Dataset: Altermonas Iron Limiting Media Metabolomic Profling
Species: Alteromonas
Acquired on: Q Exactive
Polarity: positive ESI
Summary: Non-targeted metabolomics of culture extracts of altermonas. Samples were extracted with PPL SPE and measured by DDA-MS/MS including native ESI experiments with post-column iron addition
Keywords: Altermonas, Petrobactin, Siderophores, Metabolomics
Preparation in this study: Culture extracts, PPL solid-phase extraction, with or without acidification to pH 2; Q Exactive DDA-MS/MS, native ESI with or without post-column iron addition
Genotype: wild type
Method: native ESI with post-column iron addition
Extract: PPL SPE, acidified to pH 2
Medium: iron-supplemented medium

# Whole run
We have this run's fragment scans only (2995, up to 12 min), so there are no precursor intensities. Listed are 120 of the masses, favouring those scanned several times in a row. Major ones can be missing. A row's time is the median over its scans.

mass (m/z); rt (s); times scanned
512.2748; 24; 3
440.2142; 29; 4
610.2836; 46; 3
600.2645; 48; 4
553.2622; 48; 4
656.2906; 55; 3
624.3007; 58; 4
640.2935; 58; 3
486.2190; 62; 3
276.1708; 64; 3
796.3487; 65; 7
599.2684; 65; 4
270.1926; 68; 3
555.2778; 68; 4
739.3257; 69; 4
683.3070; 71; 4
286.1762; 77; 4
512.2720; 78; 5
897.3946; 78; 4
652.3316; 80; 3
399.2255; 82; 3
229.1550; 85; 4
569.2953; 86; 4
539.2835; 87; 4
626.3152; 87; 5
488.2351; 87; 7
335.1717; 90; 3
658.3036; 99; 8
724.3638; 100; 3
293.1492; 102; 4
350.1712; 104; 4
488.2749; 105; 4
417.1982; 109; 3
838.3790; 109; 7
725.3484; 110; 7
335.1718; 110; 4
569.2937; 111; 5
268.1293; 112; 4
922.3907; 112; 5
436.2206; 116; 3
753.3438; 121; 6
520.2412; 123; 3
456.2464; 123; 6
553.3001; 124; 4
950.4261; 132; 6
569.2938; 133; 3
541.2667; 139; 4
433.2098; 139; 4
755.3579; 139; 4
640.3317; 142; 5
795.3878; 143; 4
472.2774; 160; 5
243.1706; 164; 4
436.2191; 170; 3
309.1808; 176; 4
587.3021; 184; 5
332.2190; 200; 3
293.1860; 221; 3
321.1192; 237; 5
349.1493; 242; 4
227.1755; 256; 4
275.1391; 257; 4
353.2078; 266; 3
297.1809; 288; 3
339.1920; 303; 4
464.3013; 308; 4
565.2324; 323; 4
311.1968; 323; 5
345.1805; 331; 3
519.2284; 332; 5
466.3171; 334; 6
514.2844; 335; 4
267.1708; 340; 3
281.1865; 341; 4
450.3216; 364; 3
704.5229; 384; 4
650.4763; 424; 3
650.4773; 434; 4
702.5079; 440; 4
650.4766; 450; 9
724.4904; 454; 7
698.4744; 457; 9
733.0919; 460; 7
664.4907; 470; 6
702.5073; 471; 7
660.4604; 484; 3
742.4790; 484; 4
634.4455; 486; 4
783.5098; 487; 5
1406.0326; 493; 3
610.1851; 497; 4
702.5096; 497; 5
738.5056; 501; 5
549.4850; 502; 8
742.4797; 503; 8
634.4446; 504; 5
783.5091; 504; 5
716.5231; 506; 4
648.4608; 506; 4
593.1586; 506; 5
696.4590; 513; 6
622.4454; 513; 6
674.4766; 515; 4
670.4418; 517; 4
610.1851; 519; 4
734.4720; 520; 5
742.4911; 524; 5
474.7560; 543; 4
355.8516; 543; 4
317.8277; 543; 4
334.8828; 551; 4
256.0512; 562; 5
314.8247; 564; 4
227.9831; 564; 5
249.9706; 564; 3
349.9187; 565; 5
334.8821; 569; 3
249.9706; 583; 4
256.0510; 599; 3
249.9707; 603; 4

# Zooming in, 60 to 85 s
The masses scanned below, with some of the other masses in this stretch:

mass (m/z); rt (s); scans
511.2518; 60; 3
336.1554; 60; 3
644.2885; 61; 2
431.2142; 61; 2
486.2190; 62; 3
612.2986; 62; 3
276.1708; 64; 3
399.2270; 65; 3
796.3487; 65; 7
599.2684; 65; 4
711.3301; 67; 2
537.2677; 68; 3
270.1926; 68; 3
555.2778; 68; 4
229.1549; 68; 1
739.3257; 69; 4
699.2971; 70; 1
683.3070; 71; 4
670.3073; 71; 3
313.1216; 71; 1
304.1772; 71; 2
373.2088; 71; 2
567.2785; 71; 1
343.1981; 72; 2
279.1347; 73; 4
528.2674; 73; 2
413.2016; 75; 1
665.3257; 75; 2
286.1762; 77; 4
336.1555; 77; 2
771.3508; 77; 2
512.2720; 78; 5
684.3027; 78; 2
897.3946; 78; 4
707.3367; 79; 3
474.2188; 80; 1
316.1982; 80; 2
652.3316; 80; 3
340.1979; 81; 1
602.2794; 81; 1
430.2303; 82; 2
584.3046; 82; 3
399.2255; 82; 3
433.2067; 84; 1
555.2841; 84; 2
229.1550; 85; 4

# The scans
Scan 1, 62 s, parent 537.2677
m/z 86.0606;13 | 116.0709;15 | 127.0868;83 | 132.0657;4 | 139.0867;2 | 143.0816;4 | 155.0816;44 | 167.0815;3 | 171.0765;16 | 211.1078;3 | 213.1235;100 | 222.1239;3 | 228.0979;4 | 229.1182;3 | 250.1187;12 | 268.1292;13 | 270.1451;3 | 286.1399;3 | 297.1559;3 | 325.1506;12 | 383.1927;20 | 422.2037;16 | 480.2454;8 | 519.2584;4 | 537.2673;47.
Likely formula C24H36N6O8 ([M+H]+, ion C24H37N6O8+).
Peak assignments: m/z 86.0606 C4H8NO+; m/z 116.0709 C5H10NO2+; m/z 127.0868 C6H11N2O+; m/z 132.0657 C5H10NO3+; m/z 155.0816 C7H11N2O2+; m/z 171.0765 C7H11N2O3+; m/z 213.1235 C10H17N2O3+; m/z 228.0979 C9H14N3O4+; m/z 250.1187 C12H16N3O3+; m/z 268.1292 C12H18N3O4+; m/z 325.1506 C14H21N4O5+; m/z 383.1927 C17H27N4O6+; m/z 422.2037 C19H28N5O6+; m/z 480.2454 C22H34N5O7+ (C2H3NO lost); m/z 537.2673 precursor

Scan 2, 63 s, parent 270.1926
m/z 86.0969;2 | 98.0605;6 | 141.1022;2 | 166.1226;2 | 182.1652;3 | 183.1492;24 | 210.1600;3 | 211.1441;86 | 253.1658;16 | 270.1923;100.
Tentatively cyclo(L-Leu-Arg), CC(C)CC1NC(=O)C(CCCNC(=N)N)NC1=O or a related isomer (C12H23N5O2, [M+H]+). Likely class: Carboxylic acids and derivatives.
Chance of each structure for C12H23N5O2 [M+H]+: cyclo(L-Leu-Arg), CC(C)CC1NC(=O)C(CCCNC(=N)N)NC1=O 36%; CCC(C)C1NC(=O)C(CCCNC(=N)N)NC1=O (in silico) 8%; something else 56%
Peak assignments: m/z 98.0605 C5H8NO+; m/z 183.1492 C10H19N2O+ (C2H5N3O lost); m/z 211.1441 C11H19N2O2+ (CH5N3 lost); m/z 253.1658 C12H21N4O2+ (NH3 lost); m/z 270.1923 precursor

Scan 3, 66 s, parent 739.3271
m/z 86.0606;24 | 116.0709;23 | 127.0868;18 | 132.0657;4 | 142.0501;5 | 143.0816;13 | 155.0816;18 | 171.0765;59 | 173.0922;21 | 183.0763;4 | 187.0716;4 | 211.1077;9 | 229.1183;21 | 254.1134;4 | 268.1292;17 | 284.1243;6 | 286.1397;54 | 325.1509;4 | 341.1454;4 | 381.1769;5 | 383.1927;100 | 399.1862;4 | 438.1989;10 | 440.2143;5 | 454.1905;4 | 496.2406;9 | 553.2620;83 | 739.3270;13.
Likely formula C31H46N8O13 ([M+H]+, ion C31H47N8O13+).
Peak assignments: m/z 86.0606 C4H8NO+; m/z 116.0709 C5H10NO2+; m/z 127.0868 C6H11N2O+; m/z 142.0501 C6H8NO3+; m/z 143.0816 C6H11N2O2+; m/z 155.0816 C7H11N2O2+; m/z 171.0765 C7H11N2O3+; m/z 173.0922 C7H13N2O3+; m/z 183.0763 C8H11N2O3+; m/z 211.1077 C10H15N2O3+; m/z 229.1183 C10H17N2O4+; m/z 268.1292 C12H18N3O4+; m/z 284.1243 C12H18N3O5+; m/z 286.1397 C12H20N3O5+; m/z 454.1905 C14H28N7O10+; m/z 739.3270 precursor

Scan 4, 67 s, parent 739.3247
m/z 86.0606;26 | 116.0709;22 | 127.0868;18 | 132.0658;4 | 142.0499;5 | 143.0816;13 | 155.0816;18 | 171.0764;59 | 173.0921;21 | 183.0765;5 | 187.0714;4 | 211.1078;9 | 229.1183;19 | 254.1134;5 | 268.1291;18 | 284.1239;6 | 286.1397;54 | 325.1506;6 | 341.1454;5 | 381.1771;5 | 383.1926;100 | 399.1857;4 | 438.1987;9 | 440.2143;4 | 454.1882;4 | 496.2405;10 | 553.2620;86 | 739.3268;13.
Likely formula C31H46N8O13 ([M+H]+, ion C31H47N8O13+).
Peak assignments: m/z 86.0606 C4H8NO+; m/z 116.0709 C5H10NO2+; m/z 127.0868 C6H11N2O+; m/z 132.0658 C5H10NO3+; m/z 142.0499 C6H8NO3+; m/z 143.0816 C6H11N2O2+; m/z 155.0816 C7H11N2O2+; m/z 171.0764 C7H11N2O3+; m/z 173.0921 C7H13N2O3+; m/z 183.0765 C8H11N2O3+; m/z 187.0714 C7H11N2O4+; m/z 211.1078 C10H15N2O3+; m/z 229.1183 C10H17N2O4+; m/z 254.1134 C11H16N3O4+; m/z 268.1291 C12H18N3O4+; m/z 284.1239 C12H18N3O5+; m/z 286.1397 C12H20N3O5+; m/z 739.3268 precursor

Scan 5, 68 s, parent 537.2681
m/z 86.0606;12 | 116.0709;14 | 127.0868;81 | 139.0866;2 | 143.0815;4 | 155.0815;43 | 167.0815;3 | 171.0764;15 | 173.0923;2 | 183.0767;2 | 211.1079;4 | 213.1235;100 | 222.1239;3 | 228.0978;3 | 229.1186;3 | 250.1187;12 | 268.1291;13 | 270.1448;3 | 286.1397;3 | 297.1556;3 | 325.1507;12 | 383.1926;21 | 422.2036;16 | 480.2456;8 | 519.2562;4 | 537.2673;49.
Likely formula C24H36N6O8 ([M+H]+, ion C24H37N6O8+). Likely class: Carboxylic acids and derivatives.
Peak assignments: m/z 86.0606 C4H8NO+; m/z 116.0709 C5H10NO2+; m/z 127.0868 C6H11N2O+; m/z 155.0815 C7H11N2O2+; m/z 171.0764 C7H11N2O3+; m/z 213.1235 C10H17N2O3+; m/z 250.1187 C12H16N3O3+; m/z 268.1291 C12H18N3O4+; m/z 325.1507 C14H21N4O5+; m/z 383.1926 C17H27N4O6+; m/z 422.2036 C19H28N5O6+; m/z 480.2456 C22H34N5O7+ (C2H3NO lost); m/z 537.2673 precursor

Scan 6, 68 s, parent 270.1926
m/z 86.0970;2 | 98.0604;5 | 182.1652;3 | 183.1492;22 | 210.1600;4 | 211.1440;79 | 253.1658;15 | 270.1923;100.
Tentatively cyclo(L-Leu-Arg), CC(C)CC1NC(=O)C(CCCNC(=N)N)NC1=O or a related isomer (C12H23N5O2, [M+H]+).
Chance of each structure for C12H23N5O2 [M+H]+: cyclo(L-Leu-Arg), CC(C)CC1NC(=O)C(CCCNC(=N)N)NC1=O 36%; CCC(C)C1NC(=O)C(CCCNC(=N)N)NC1=O (in silico) 8%; something else 56%
Peak assignments: m/z 98.0604 C5H8NO+; m/z 183.1492 C10H19N2O+ (C2H5N3O lost); m/z 210.1600 C11H20N3O+ (CH4N2O lost); m/z 211.1440 C11H19N2O2+ (CH5N3 lost); m/z 253.1658 C12H21N4O2+ (NH3 lost); m/z 270.1923 precursor

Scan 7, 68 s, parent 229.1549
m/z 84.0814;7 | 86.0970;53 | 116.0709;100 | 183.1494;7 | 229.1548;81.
Tentatively H-Ile-Pro-OH, CCC(C)C(N)C(=O)N1CCCC1C(=O)O or a related isomer (C11H20N2O3, [M+H]+).
Chance of each structure for C11H20N2O3 [M+H]+: H-Ile-Pro-OH, CCC(C)C(N)C(=O)N1CCCC1C(=O)O 18%; Leucylproline, CC(C)CC(N)C(=O)N1CCCC1C(=O)O 14%; something else 68%
Peak assignments: m/z 84.0814 C5H10N+; m/z 86.0970 C5H12N+; m/z 116.0709 C5H10NO2+; m/z 183.1494 C10H19N2O+ (CH2O2 lost); m/z 229.1548 precursor

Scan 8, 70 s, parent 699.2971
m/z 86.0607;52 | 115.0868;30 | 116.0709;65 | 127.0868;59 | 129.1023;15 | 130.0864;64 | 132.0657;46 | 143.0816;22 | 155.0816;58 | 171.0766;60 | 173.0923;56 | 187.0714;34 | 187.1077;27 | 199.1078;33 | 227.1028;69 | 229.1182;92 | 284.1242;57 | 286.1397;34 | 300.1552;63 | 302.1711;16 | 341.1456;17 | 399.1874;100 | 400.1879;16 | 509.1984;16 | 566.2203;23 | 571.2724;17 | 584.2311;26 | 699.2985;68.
By mass alone: 173.0923 C7H13N2O3+, 171.0766 C7H11N2O3+, 155.0816 C7H11N2O2+, 143.0816 C6H11N2O2+, 132.0657 C5H10NO3+, 130.0864 C6H12NO2+, 129.1023 C6H13N2O+, 127.0868 C6H11N2O+, 116.0709 C5H10NO2+, 115.0868 C5H11N2O+, 86.0607 C4H8NO+. No confident formula. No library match.

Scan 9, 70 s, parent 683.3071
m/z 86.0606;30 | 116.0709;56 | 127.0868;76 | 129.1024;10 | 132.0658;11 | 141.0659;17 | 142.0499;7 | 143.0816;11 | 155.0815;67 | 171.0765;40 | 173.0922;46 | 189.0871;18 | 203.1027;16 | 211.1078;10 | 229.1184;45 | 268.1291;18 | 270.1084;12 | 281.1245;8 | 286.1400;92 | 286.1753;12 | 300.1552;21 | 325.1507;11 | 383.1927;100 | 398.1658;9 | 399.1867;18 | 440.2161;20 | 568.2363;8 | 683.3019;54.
By mass alone: 173.0922 C7H13N2O3+, 171.0765 C7H11N2O3+, 155.0815 C7H11N2O2+, 143.0816 C6H11N2O2+, 142.0499 C6H8NO3+, 141.0659 C6H9N2O2+, 132.0658 C5H10NO3+, 129.1024 C6H13N2O+, 127.0868 C6H11N2O+, 116.0709 C5H10NO2+, 86.0606 C4H8NO+. No confident formula. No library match.

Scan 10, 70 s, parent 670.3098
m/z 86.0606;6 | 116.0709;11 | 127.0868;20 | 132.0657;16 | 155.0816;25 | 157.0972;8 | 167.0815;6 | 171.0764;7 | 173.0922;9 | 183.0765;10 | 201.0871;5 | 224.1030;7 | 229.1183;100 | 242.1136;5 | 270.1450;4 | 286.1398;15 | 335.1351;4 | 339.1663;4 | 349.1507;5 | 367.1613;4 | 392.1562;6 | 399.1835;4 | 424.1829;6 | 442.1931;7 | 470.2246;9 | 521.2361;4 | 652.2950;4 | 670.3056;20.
By mass alone: 173.0922 C7H13N2O3+, 171.0764 C7H11N2O3+, 167.0815 C8H11N2O2+, 157.0972 C7H13N2O2+, 155.0816 C7H11N2O2+, 132.0657 C5H10NO3+, 127.0868 C6H11N2O+, 116.0709 C5H10NO2+, 86.0606 C4H8NO+. Tentative formulas, best first: C36H45N3NaO8+ 0.28. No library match.

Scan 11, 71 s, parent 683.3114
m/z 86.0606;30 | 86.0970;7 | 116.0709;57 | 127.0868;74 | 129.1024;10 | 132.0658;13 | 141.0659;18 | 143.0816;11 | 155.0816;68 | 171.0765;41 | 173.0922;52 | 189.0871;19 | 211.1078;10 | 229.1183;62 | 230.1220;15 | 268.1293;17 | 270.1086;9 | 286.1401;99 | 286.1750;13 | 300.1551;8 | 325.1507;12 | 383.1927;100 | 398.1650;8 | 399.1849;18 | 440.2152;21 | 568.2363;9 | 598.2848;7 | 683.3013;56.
By mass alone: 173.0922 C7H13N2O3+, 171.0765 C7H11N2O3+, 155.0816 C7H11N2O2+, 143.0816 C6H11N2O2+, 141.0659 C6H9N2O2+, 132.0658 C5H10NO3+, 129.1024 C6H13N2O+, 127.0868 C6H11N2O+, 116.0709 C5H10NO2+, 86.0970 C5H12N+, 86.0606 C4H8NO+. No confident formula. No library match.

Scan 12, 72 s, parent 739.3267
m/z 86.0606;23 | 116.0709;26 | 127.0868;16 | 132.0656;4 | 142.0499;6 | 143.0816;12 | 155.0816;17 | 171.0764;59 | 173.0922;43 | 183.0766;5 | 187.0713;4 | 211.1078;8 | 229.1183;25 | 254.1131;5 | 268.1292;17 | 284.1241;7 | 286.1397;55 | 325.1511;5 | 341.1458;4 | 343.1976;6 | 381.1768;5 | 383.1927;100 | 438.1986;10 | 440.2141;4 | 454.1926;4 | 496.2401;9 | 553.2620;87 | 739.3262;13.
Likely formula C31H46N8O13 ([M+H]+, ion C31H47N8O13+).
Peak assignments: m/z 86.0606 C4H8NO+; m/z 116.0709 C5H10NO2+; m/z 127.0868 C6H11N2O+; m/z 132.0656 C5H10NO3+; m/z 142.0499 C6H8NO3+; m/z 143.0816 C6H11N2O2+; m/z 155.0816 C7H11N2O2+; m/z 171.0764 C7H11N2O3+; m/z 173.0922 C7H13N2O3+; m/z 183.0766 C8H11N2O3+; m/z 187.0713 C7H11N2O4+; m/z 211.1078 C10H15N2O3+; m/z 229.1183 C10H17N2O4+; m/z 254.1131 C11H16N3O4+; m/z 268.1292 C12H18N3O4+; m/z 284.1241 C12H18N3O5+; m/z 286.1397 C12H20N3O5+; m/z 739.3262 precursor

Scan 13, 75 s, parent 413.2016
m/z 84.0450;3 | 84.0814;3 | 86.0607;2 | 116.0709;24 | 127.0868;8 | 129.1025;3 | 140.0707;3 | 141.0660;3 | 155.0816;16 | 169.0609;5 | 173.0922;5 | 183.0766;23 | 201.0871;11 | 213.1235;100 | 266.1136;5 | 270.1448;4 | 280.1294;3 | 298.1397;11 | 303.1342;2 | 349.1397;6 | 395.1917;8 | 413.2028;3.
By mass alone: 155.0816 C7H11N2O2+, 127.0868 C6H11N2O+, 116.0709 C5H10NO2+. No confident formula. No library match.

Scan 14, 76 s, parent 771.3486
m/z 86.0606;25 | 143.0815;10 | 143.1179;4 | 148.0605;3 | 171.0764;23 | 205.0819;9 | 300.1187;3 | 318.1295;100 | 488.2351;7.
By mass alone: 171.0764 C7H11N2O3+, 143.0815 C6H11N2O2+, 86.0606 C4H8NO+. No confident formula. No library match.

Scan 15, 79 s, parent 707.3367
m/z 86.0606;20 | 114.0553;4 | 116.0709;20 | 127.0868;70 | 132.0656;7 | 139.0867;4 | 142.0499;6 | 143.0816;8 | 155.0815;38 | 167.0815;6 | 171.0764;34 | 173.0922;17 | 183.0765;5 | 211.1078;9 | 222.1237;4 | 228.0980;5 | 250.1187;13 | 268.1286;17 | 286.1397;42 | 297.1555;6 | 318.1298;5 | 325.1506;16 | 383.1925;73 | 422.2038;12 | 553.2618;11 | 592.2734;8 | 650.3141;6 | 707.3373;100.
Likely formula C31H46N8O11 ([M+H]+, ion C31H47N8O11+).
Chance of each structure for C31H46N8O11 [M+H]+: NCC(=O)N1CCCC1C(=O)N1CC(O)CC1C(=O)NCC(=O)N1CCCC1C(=O)N1CC(O)CC1C(=O)NCC(=O)N1CCCC1C(=O)O (in silico) 11%; something else 89%
Peak assignments: m/z 86.0606 C4H8NO+; m/z 114.0553 C5H8NO2+; m/z 116.0709 C5H10NO2+; m/z 127.0868 C6H11N2O+; m/z 132.0656 C5H10NO3+; m/z 139.0867 C7H11N2O+; m/z 142.0499 C6H8NO3+; m/z 143.0816 C6H11N2O2+; m/z 155.0815 C7H11N2O2+; m/z 167.0815 C8H11N2O2+; m/z 171.0764 C7H11N2O3+; m/z 173.0922 C7H13N2O3+; m/z 183.0765 C8H11N2O3+; m/z 211.1078 C10H15N2O3+; m/z 222.1237 C11H16N3O2+; m/z 228.0980 C9H14N3O4+; m/z 250.1187 C12H16N3O3+; m/z 268.1286 C12H18N3O4+; m/z 286.1397 C12H20N3O5+; m/z 318.1298 C12H20N3O7+; m/z 553.2618 C24H37N6O9+; m/z 592.2734 C26H38N7O9+; m/z 650.3141 C29H44N7O10+ (C2H3NO lost); m/z 707.3373 precursor

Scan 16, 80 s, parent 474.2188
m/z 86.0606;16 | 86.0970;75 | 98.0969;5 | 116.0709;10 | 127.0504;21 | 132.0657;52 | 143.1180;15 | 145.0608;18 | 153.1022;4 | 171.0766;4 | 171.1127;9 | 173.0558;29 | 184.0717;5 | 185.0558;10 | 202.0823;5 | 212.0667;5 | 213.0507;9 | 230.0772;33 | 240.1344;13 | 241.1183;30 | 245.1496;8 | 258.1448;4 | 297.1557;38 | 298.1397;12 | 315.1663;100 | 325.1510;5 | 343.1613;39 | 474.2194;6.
Tentative composition C19H32N5O9+.
Chance of each structure for C19H31N5O9 [M+H]+: CCC(C)C(NC(=O)CNC(=O)C(CC(=O)O)NC(=O)CN)C(=O)N1CC(O)CC1C(=O)O (in silico) 20%; something else 80%
Peak assignments: m/z 86.0606 C4H8NO+; m/z 86.0970 C5H12N+; m/z 98.0969 C6H12N+; m/z 116.0709 C5H10NO2+; m/z 127.0504 C5H7N2O2+; m/z 132.0657 C5H10NO3+; m/z 143.1180 C7H15N2O+; m/z 145.0608 C5H9N2O3+; m/z 153.1022 C8H13N2O+; m/z 171.0766 C7H11N2O3+; m/z 171.1127 C8H15N2O2+; m/z 173.0558 C6H9N2O4+; m/z 184.0717 C7H10N3O3+; m/z 185.0558 C7H9N2O4+; m/z 202.0823 C7H12N3O4+; m/z 212.0667 C8H10N3O4+; m/z 213.0507 C8H9N2O5+; m/z 230.0772 C8H12N3O5+; m/z 240.1344 C11H18N3O3+; m/z 241.1183 C11H17N2O4+; m/z 245.1496 C11H21N2O4+; m/z 258.1448 C11H20N3O4+; m/z 298.1397 C13H20N3O5+; m/z 343.1613 C14H23N4O6+; m/z 474.2194 precursor

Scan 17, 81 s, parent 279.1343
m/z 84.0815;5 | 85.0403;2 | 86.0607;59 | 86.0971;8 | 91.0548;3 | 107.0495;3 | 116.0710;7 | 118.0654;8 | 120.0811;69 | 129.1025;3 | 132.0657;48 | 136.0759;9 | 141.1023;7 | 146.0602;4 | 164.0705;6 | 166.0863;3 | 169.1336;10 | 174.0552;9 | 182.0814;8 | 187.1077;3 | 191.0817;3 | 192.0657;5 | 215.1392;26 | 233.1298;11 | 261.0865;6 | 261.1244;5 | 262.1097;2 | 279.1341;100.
Likely formula C14H18N2O4 ([M+H]+, ion C14H19N2O4+).
Chance of each structure for C14H18N2O4 [M+H]+: NC(Cc1ccccc1)C(=O)N1CC(O)CC1C(=O)O 39%; something else 61%
Peak assignments: m/z 84.0815 C5H10N+; m/z 86.0607 C4H8NO+; m/z 86.0971 C5H12N+; m/z 107.0495 C7H7O+; m/z 116.0710 C5H10NO2+; m/z 118.0654 C8H8N+; m/z 120.0811 C8H10N+; m/z 129.1025 C6H13N2O+; m/z 132.0657 C5H10NO3+; m/z 136.0759 C8H10NO+; m/z 141.1023 C7H13N2O+; m/z 146.0602 C9H8NO+; m/z 164.0705 C9H10NO2+; m/z 166.0863 C9H12NO2+; m/z 174.0552 C10H8NO2+; m/z 182.0814 C9H12NO3+ (C5H7NO lost); m/z 191.0817 C10H11N2O2+ (C4H8O2 lost); m/z 192.0657 C10H10NO3+ (C4H9NO lost); m/z 261.1244 C14H17N2O3+ (H2O lost); m/z 279.1341 precursor

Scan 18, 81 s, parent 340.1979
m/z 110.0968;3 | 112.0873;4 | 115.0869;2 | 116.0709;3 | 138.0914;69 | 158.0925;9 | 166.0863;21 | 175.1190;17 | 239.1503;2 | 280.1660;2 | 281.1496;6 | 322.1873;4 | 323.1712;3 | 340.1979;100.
Composition C15H26N5O4+; not identified further.
Peak assignments: m/z 110.0968 C7H12N+; m/z 112.0873 C5H10N3+; m/z 116.0709 C5H10NO2+; m/z 138.0914 C8H12NO+; m/z 158.0925 C6H12N3O2+; m/z 166.0863 C9H12NO2+; m/z 175.1190 C6H15N4O2+; m/z 281.1496 C14H21N2O4+ (CH5N3 lost); m/z 322.1873 C15H24N5O3+ (H2O lost); m/z 340.1979 precursor

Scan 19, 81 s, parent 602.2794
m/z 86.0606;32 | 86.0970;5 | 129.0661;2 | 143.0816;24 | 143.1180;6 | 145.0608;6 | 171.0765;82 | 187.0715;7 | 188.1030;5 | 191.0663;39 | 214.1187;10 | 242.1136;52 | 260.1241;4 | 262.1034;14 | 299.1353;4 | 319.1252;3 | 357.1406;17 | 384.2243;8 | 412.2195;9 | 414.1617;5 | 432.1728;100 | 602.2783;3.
Likely formula C24H39N7O11 ([M+H]+, ion C24H40N7O11+).
Peak assignments: m/z 86.0606 C4H8NO+; m/z 86.0970 C5H12N+; m/z 143.0816 C6H11N2O2+; m/z 143.1180 C7H15N2O+; m/z 145.0608 C5H9N2O3+; m/z 171.0765 C7H11N2O3+; m/z 187.0715 C7H11N2O4+; m/z 188.1030 C7H14N3O3+; m/z 191.0663 C6H11N2O5+; m/z 214.1187 C9H16N3O3+; m/z 242.1136 C10H16N3O4+; m/z 262.1034 C9H16N3O6+; m/z 414.1617 C16H24N5O8+; m/z 432.1728 C16H26N5O9+; m/z 602.2783 precursor

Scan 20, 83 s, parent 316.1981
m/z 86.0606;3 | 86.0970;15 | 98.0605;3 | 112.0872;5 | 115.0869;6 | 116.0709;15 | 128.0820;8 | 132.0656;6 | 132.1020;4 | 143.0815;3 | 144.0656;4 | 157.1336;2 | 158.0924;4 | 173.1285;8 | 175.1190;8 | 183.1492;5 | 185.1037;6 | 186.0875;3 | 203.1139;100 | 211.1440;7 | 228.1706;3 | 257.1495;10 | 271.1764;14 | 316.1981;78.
Likely formula C13H25N5O4 ([M+H]+, ion C13H26N5O4+). Likely class: Carboxylic acids and derivatives.
Peak assignments: m/z 86.0970 C5H12N+; m/z 112.0872 C5H10N3+; m/z 115.0869 C5H11N2O+; m/z 116.0709 C5H10NO2+; m/z 128.0820 C5H10N3O+; m/z 132.0656 C5H10NO3+; m/z 132.1020 C6H14NO2+; m/z 144.0656 C6H10NO3+; m/z 173.1285 C8H17N2O2+; m/z 175.1190 C6H15N4O2+; m/z 183.1492 C10H19N2O+; m/z 185.1037 C7H13N4O2+; m/z 203.1139 C7H15N4O3+; m/z 211.1440 C11H19N2O2+; m/z 257.1495 C12H21N2O4+ (CH5N3 lost); m/z 271.1764 C12H23N4O3+ (CH3NO lost); m/z 316.1981 precursor

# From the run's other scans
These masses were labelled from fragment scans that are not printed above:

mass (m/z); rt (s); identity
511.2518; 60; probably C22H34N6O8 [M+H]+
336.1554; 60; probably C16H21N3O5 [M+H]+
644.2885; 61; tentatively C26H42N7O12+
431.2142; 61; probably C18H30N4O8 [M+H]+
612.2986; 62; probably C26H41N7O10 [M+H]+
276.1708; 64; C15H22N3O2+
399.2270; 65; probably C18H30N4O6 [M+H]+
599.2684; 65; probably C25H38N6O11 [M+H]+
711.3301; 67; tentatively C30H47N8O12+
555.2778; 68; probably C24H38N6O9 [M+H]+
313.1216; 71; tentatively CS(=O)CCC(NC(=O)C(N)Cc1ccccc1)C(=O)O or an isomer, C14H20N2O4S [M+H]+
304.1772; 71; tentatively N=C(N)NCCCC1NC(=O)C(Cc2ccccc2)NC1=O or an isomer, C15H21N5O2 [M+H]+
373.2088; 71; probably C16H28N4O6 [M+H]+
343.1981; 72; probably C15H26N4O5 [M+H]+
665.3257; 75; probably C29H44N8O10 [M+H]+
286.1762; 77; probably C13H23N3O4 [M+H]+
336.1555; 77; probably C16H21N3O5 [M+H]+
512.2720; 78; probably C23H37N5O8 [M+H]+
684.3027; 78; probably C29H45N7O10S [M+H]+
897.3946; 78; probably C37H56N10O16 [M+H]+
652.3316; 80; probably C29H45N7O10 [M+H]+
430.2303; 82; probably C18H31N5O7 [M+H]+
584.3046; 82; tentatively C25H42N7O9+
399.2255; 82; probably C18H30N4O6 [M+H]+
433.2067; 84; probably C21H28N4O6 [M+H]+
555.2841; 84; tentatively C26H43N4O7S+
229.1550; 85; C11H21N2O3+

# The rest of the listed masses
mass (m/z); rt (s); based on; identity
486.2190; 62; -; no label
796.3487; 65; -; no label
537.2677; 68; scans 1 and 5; probably C24H36N6O8 [M+H]+
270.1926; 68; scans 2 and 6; tentatively cyclo(L-Leu-Arg) or an isomer, C12H23N5O2 [M+H]+
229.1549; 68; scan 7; tentatively H-Ile-Pro-OH or an isomer, C11H20N2O3 [M+H]+
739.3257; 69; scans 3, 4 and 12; probably C31H46N8O13 [M+H]+
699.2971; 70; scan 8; no label
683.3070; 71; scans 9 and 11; no label
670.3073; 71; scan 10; no label
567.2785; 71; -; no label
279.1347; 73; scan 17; probably C14H18N2O4 [M+H]+
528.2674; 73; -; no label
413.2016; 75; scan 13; no label
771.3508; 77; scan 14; no label
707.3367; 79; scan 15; probably C31H46N8O11 [M+H]+
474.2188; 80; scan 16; tentatively C19H32N5O9+
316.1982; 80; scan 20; probably C13H25N5O4 [M+H]+
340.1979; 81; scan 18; C15H26N5O4+
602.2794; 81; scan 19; probably C24H39N7O11 [M+H]+